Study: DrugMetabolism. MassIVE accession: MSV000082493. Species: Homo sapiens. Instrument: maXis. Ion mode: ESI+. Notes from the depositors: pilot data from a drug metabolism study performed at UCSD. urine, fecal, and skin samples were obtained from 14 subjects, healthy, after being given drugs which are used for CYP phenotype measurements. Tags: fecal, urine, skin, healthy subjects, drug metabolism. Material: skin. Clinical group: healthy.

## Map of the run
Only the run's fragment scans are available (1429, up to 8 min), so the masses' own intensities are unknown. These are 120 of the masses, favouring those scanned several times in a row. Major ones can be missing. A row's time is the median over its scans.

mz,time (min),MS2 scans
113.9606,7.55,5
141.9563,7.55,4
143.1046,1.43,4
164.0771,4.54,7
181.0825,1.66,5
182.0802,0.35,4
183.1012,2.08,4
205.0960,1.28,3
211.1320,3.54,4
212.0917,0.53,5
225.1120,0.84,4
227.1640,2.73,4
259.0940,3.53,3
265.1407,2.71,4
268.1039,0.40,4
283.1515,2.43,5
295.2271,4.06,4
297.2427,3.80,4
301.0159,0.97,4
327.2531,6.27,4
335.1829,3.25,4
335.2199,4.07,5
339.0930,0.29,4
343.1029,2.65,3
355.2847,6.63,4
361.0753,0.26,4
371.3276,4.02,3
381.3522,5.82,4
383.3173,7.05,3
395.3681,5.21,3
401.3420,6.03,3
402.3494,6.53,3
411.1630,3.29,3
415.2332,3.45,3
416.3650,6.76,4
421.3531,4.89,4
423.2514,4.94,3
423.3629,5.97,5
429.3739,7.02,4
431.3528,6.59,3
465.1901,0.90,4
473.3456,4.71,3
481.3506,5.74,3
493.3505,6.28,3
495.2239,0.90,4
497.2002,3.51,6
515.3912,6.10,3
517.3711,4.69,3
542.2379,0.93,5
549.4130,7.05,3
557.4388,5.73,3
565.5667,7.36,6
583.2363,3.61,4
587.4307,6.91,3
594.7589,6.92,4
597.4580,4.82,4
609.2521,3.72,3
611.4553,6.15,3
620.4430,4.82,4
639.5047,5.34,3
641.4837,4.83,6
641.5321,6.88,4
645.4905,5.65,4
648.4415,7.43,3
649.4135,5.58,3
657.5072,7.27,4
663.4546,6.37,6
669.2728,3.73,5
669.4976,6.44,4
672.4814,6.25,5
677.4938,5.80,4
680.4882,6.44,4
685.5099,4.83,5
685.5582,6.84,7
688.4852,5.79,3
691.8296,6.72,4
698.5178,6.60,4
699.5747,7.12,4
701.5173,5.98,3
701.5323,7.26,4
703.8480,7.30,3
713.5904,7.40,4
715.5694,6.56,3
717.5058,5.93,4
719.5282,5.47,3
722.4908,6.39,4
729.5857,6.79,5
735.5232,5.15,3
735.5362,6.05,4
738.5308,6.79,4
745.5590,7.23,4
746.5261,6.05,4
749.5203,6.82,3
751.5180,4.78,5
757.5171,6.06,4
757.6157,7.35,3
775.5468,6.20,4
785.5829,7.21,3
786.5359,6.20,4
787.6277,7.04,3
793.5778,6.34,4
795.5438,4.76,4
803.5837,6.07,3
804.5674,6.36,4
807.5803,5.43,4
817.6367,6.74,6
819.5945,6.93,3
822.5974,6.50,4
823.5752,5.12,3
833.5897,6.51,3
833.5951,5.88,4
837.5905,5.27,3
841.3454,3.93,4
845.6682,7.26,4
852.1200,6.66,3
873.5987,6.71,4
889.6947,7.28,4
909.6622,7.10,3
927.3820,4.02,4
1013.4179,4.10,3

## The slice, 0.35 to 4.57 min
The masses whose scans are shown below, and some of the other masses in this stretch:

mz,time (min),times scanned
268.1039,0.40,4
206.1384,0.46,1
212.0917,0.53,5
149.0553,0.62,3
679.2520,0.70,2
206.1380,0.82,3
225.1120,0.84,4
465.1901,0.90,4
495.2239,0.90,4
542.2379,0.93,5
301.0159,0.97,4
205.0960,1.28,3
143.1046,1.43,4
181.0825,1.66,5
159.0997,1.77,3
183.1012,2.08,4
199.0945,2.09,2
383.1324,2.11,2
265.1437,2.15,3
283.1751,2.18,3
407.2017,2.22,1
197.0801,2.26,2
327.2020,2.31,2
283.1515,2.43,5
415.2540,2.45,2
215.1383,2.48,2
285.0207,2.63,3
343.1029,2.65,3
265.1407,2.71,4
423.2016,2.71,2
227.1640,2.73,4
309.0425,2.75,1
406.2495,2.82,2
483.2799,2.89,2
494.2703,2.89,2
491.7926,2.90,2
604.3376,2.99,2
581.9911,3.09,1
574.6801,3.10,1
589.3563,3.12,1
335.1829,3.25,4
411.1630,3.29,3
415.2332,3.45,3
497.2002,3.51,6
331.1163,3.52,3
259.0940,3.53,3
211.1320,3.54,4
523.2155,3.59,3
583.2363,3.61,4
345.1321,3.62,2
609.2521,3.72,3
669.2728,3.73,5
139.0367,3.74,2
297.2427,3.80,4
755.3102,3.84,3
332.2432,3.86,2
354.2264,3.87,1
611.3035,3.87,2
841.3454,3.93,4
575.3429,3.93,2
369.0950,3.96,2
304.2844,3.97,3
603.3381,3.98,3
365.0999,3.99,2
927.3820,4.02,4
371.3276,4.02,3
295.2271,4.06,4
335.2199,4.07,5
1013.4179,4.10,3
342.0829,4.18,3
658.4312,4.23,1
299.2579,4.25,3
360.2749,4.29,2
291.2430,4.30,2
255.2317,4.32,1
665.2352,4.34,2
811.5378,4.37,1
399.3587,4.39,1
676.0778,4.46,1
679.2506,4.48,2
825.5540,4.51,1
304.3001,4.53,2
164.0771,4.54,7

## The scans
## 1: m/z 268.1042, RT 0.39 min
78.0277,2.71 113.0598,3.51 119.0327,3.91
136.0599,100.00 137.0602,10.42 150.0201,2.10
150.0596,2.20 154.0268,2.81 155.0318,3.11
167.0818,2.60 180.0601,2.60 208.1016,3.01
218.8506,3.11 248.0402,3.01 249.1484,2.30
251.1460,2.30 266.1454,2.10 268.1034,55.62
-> Precursor loses C5H8O4 to 136.0599. [M+H]+ of C10H13N5O4, probably Adenosine, Nc1ncnc2c1ncn2C1OC(CO)C(O)C1O. (p = 0.75).
Candidates for C10H13N5O4 [M+H]+, with the chance of each:
  Adenosine, Nc1ncnc2c1ncn2C1OC(CO)C(O)C1O 75%
  none of these 25%

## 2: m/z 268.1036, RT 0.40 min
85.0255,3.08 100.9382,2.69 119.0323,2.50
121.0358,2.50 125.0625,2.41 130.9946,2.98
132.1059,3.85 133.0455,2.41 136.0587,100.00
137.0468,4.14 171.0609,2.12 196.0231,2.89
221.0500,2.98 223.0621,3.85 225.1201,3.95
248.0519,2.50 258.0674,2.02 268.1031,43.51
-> Likely Adenosine, Nc1ncnc2c1ncn2C1OC(CO)C(O)C1O or a close isomer (C10H13N5O4, [M+H]+). This scan alone may not settle the call. (p = 0.71).
Candidates for C10H13N5O4 [M+H]+, with the chance of each:
  Adenosine, Nc1ncnc2c1ncn2C1OC(CO)C(O)C1O 44%
  none of these 56%

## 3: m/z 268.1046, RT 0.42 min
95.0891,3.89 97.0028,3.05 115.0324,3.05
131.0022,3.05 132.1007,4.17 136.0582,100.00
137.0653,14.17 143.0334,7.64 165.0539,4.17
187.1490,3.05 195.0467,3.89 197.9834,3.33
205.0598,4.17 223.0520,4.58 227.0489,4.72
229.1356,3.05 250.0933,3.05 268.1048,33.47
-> Likely formula C10H13N5O4 ([M+H]+, ion C10H14N5O4+). (p = 0.86). Likely class: Purine nucleosides.
Candidates for C10H13N5O4 [M+H]+, with the chance of each:
  Adenosine, Nc1ncnc2c1ncn2C1OC(CO)C(O)C1O 26%
  none of these 74%

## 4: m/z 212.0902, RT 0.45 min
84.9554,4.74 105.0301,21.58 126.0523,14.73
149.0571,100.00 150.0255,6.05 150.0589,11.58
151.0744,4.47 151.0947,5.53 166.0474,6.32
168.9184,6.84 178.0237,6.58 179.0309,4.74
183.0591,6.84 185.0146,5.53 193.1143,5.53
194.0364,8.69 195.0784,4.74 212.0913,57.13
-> Fragments: 166.0474 C8H8NO3+, 151.0744 C9H11O2+. Ion formula probably C10H14NO4+. Much of the strong signal is not assigned to this ion.

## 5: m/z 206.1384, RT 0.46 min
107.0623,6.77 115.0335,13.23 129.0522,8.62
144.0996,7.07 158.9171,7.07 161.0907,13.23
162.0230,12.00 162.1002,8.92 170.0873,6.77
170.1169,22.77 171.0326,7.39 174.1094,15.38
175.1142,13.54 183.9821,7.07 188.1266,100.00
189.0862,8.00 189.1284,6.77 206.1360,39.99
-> Precursor loses H2O to 188.1266, 2 H2O to 170.1169. Fragments: 188.1266 C9H18NO3+, 170.1169 C9H16NO2+, 144.0996 C7H14NO2+. Likely formula C9H19NO4 ([M+H]+, ion C9H20NO4+). (p = 0.86).
Candidates for C9H19NO4 [M+H]+, with the chance of each:
  Dexpanthenol, CC(C)(CO)C(O)C(=O)NCCCO 17%
  2-(hydroxymethyl)-6-propylpiperidine-3,4,5-triol, CCCC1NC(CO)C(O)C(O)C1O 5%
  none of these 78%

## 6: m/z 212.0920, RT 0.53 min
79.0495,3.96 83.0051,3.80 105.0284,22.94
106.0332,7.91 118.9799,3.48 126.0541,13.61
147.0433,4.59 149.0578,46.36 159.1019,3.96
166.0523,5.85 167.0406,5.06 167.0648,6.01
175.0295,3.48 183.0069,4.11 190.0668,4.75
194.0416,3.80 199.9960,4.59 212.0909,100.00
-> Ion formula probably C10H14NO4+. (p = 0.79)

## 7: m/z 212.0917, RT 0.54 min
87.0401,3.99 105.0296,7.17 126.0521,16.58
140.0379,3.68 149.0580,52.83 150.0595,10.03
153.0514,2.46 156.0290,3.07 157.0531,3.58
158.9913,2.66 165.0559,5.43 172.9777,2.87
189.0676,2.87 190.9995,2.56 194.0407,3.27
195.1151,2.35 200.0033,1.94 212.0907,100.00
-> Peaks explained: 156.0290 C6H6NO4+, 149.0580 C9H9O2+. Ion formula probably C10H14NO4+. (p = 0.60).
Candidates for C10H10O4 [M+NH4]+, with the chance of each:
  2-formyloxyethyl benzoate, O=COCCOC(=O)c1ccccc1 (in silico) 15%
  none of these 85%

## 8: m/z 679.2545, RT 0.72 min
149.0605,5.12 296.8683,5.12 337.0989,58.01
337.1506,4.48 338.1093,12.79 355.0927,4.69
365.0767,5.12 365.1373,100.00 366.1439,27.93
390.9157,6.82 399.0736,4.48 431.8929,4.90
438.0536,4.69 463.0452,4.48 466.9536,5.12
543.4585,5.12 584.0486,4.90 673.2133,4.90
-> Candidate ion formulas, none certain: C40H39O10+, score 0.17.

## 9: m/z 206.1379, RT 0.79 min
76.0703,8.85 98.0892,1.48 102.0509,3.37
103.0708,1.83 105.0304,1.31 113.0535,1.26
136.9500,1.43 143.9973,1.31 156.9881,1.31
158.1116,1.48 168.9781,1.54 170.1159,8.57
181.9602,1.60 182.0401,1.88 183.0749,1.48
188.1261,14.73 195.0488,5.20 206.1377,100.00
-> Precursor loses H2O to 188.1261, 2 H2O to 170.1159. Peaks explained: 188.1261 C9H18NO3+, 170.1159 C9H16NO2+. Tentatively Dexpanthenol, CC(C)(CO)C(O)C(=O)NCCCO (C9H19NO4, [M+H]+).

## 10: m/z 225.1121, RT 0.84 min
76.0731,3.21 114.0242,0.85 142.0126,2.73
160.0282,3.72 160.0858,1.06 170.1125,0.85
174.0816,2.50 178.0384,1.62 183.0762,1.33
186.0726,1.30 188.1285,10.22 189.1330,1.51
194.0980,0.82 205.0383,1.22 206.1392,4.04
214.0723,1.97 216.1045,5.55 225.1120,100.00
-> No confident match or formula.

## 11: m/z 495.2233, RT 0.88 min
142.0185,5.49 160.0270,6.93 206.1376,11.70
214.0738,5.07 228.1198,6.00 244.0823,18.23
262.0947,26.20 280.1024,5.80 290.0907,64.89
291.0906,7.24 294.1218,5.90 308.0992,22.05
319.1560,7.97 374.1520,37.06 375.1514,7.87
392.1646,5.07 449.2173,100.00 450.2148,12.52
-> Precursor loses CH2O2 to 449.2173. Candidate ion formulas, none certain: C26H31N4O6+, score 0.08.

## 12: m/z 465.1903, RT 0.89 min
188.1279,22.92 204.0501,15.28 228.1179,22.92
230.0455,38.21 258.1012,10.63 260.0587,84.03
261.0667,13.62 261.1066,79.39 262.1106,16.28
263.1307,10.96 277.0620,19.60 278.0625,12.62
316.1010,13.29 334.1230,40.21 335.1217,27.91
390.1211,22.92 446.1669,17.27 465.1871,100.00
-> Candidate ion formulas, none certain: C21H30N4O6P+, score 0.31.

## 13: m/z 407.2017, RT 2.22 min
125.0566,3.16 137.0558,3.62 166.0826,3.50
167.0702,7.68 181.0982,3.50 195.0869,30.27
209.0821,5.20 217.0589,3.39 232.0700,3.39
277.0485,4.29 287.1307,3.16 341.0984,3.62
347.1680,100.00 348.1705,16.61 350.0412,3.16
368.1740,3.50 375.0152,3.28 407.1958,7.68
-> Ion formula probably C20H32NaO7+. The call may need more than this one scan. Much of the strong signal is not assigned to this ion.

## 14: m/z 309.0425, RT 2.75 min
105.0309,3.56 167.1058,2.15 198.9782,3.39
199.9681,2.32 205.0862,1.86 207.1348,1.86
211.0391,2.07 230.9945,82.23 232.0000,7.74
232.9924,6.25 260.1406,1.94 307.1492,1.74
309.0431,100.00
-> Precursor loses C6H6 to 230.9945. Tentatively Sulisobenzone, COc1cc(O)c(C(=O)c2ccccc2)cc1S(=O)(=O)O (C14H12O6S, [M+H]+). (p = 0.58). Likely class: Benzene and substituted derivatives.
Candidates for C14H12O6S [M+H]+, with the chance of each:
  Sulisobenzone, COc1cc(O)c(C(=O)c2ccccc2)cc1S(=O)(=O)O 58%
  2-benzoyl-3-hydroxy-5-methoxybenzenesulfonic acid, COc1cc(O)c(C(=O)c2ccccc2)c(S(=O)(=O)O)c1 6%
  none of these 36%

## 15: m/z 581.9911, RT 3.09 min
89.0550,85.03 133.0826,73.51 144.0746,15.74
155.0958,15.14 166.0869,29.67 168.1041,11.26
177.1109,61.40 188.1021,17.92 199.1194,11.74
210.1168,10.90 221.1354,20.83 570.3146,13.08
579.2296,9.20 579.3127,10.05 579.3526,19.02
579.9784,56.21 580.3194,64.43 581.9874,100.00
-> Small ions: 144.0746 C5H10N3O2+.

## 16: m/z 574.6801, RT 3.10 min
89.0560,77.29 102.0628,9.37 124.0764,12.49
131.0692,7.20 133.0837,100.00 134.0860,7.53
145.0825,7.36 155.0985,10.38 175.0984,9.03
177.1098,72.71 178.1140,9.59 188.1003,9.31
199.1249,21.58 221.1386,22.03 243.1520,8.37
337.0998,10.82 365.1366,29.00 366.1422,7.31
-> Small ions: 124.0764 C7H10NO+.

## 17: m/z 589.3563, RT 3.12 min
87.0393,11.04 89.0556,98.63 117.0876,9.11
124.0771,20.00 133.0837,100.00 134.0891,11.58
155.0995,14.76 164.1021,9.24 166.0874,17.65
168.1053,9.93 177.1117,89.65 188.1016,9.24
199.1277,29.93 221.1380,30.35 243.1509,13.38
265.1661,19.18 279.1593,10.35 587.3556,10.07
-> Unknown.

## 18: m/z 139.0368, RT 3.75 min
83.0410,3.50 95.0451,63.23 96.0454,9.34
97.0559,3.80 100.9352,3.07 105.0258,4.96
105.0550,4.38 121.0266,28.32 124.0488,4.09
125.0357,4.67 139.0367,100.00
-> Precursor loses H2O to 121.0266. Likely formula C5H8O3 ([M+Na]+, ion C5H8NaO3+). This scan alone may not settle the call. (p = 0.73).
Candidates for C5H8O3 [M+Na]+, with the chance of each:
  Levulinic acid, CC(=O)CCC(=O)O 34%
  none of these 66%

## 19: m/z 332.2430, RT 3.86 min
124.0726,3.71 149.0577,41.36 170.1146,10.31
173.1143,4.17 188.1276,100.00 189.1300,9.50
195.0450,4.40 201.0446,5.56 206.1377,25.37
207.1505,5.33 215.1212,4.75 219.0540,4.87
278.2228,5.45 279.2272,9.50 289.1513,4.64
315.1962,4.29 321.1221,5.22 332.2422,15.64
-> Likely formula C17H33NO5 ([M+H]+, ion C17H34NO5+). (p = 0.89). Likely class: Fatty Acyls. This scan alone may not settle the call.
Candidates for C17H33NO5 [M+H]+, with the chance of each:
  CCCCCCCC(=O)OCCCNC(=O)C(O)C(C)(C)CO (in silico) 15%
  none of these 85%

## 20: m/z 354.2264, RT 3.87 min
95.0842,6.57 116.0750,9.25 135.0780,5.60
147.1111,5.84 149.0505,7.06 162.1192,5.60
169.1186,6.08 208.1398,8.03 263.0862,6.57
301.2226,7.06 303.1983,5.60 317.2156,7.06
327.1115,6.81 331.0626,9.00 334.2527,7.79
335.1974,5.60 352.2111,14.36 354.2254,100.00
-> Appears at about the same time as scan 19, and together they fit one molecule, C17H33NO5, as [M+H]+ there and [M+Na]+ here. So this ion is probably C17H33NNaO5+.

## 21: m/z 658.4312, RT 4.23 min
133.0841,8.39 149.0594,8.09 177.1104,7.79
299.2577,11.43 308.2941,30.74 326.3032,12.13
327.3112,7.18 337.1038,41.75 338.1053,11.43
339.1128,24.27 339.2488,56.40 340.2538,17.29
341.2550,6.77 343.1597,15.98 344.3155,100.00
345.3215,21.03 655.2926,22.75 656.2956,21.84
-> Candidate ion formulas, none certain: C38H60NO8+, score 0.24.

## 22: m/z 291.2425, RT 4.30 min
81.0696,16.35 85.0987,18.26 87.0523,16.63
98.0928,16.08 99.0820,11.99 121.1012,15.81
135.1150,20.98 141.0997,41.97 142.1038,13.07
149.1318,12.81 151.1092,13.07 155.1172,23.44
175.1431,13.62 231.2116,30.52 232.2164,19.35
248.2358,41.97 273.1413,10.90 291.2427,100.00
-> Precursor loses HNCO to 248.2358. Ion formula C18H31N2O+; adduct and structure open. This scan alone may not settle the call.

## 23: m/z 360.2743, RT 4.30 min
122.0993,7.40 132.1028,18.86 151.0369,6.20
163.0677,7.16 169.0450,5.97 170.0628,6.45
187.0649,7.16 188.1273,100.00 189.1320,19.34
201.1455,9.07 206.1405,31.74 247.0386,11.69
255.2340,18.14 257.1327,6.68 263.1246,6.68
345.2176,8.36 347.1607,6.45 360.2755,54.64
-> Peaks explained: 201.1455 C11H21O3+, 188.1273 C9H18NO3+, 151.0369 C8H7O3+, 132.1028 C6H14NO2+. Ion formula probably C19H38NO5+. (p = 0.83)

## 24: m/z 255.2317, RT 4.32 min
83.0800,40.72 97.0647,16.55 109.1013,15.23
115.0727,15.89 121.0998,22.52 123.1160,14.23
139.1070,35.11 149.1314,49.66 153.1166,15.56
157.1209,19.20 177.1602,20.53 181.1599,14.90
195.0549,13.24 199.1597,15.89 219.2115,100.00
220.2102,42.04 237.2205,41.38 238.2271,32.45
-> Precursor loses H2O to 237.2205, 2 H2O to 219.2115. Fragments: 237.2205 C16H29O+, 219.2115 C16H27+, 121.0998 C9H13+. Ion formula C16H31O2+; adduct and structure open. Much of the strong signal is not assigned to this ion.

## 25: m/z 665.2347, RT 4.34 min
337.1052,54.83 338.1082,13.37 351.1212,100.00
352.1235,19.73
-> Candidate ion formulas, none certain: C39H37O10+, score 0.13.

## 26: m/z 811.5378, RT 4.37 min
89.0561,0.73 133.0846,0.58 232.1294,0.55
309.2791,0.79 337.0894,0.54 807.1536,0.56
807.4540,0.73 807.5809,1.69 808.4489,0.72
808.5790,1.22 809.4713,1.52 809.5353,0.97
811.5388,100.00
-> Ion formula probably C43H81NaO10P+. This ion alone may not settle the call.

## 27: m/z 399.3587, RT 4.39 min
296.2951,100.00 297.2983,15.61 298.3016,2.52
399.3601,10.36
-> Likely pendecamaine, CCCCCCCCCCCCCCCC(=O)NCCC[N+](C)(C)CC(=O)[O-] or a close isomer (C23H46N2O3, [M+H]+). (p = 0.80) Likely class: Carboxylic acids and derivatives.

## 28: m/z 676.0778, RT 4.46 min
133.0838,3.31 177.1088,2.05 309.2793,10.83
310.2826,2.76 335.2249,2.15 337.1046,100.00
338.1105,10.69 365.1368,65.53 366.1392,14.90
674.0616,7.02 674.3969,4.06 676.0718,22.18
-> Candidate ion formulas, none certain: C20H28N3O19P2+, score 0.21.

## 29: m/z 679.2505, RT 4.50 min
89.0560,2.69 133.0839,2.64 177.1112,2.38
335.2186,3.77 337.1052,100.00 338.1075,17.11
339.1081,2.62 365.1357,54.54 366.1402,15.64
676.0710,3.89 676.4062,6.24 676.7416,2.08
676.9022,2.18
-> Ion formula probably C38H40NaO10+. This ion alone may not settle the call. (p = 0.59)

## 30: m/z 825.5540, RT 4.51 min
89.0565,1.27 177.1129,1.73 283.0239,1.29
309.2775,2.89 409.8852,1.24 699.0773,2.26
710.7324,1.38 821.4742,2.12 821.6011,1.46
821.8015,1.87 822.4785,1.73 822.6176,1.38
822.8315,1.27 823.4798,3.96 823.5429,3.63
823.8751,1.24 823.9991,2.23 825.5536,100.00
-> Ion formula probably C43H83KN2O8P+. This ion alone may not settle the call.

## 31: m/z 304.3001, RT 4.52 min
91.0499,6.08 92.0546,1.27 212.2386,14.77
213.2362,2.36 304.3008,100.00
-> Ion formula C21H38N+; adduct and structure open. (p = 0.98) Likely class: Benzene and substituted derivatives. This scan alone may not settle the call.

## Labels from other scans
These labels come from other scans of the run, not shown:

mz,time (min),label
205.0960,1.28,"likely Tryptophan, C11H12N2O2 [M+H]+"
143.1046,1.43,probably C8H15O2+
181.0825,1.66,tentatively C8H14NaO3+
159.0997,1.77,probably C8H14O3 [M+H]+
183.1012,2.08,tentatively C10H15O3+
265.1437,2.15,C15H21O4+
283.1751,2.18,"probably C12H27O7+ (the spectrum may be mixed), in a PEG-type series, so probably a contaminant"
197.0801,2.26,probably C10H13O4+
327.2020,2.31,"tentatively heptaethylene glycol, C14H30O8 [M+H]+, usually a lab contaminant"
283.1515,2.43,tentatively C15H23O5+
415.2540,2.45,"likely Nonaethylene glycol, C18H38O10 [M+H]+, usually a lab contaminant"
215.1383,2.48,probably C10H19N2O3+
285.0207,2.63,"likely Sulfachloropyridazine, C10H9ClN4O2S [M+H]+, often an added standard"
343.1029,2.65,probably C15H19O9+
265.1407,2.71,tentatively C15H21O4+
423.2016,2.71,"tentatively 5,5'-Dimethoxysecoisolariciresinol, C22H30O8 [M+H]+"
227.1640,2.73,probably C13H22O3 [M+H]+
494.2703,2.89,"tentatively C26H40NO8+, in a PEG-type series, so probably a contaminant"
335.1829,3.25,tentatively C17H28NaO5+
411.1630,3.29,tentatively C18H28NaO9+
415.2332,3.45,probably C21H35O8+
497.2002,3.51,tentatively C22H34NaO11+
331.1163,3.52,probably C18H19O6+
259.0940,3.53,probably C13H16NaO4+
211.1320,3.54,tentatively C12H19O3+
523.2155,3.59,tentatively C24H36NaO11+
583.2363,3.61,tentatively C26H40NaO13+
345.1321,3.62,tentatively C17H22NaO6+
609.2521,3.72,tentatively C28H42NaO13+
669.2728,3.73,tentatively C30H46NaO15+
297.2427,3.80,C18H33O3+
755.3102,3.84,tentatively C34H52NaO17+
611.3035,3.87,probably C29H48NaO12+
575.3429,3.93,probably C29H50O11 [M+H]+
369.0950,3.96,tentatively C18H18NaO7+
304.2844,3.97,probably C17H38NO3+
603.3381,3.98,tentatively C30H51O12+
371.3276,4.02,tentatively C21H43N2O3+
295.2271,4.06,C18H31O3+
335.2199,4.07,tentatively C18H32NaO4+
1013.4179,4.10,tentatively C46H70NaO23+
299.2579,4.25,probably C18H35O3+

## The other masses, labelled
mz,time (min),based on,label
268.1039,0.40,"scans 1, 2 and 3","likely Adenosine, C10H13N5O4 [M+H]+"
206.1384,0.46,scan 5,probably C9H19NO4 [M+H]+
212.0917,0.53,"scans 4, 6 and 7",tentatively C10H14NO4+ (the spectrum may be mixed)
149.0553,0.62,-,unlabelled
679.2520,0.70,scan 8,unlabelled
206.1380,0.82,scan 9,"tentatively Dexpanthenol, C9H19NO4 [M+H]+"
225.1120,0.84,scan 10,unlabelled
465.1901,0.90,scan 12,unlabelled
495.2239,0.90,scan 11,unlabelled
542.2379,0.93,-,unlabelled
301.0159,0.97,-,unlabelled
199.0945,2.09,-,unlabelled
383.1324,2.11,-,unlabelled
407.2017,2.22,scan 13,tentatively C20H32NaO7+ (the spectrum may be mixed)
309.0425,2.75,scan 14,"tentatively Sulisobenzone, C14H12O6S [M+H]+"
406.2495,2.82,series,"probably an ethoxylated polymer, in a series with steps of C2H4O"
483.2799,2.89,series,"probably an ethoxylated polymer, in a series with steps of C2H4O"
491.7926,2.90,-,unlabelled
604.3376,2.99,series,"probably an ethoxylated polymer, in a series with steps of C2H4O"
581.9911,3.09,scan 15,unlabelled
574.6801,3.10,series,"probably an ethoxylated polymer, in a series with steps of C2H4O"
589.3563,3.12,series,"probably an ethoxylated polymer, in a series with steps of C2H4O"
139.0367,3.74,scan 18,probably C5H8O3 [M+Na]+
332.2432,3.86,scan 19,probably C17H33NO5 [M+H]+
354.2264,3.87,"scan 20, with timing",probably [M+Na]+ of the molecule that gives 332.2432 (C17H33NO5)
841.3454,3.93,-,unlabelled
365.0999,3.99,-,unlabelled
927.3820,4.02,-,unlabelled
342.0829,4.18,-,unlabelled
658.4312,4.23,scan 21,unlabelled
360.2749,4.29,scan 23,tentatively C19H38NO5+
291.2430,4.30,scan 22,probably C18H31N2O+
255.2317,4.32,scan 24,probably C16H31O2+ (the spectrum may be mixed)
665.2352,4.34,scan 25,unlabelled
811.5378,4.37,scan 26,tentatively C43H81NaO10P+
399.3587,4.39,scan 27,"likely pendecamaine or an isomer, C23H46N2O3 [M+H]+, usually a lab contaminant"
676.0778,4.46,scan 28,unlabelled
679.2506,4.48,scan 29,tentatively C38H40NaO10+
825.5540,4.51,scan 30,tentatively C43H83KN2O8P+
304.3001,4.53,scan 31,probably C21H38N+
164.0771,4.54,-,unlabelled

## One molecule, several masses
- At 3.86 min, 2 masses probably come from one molecule, C17H33NO5: 332.2432 [M+H]+ and 354.2264 [M+Na]+.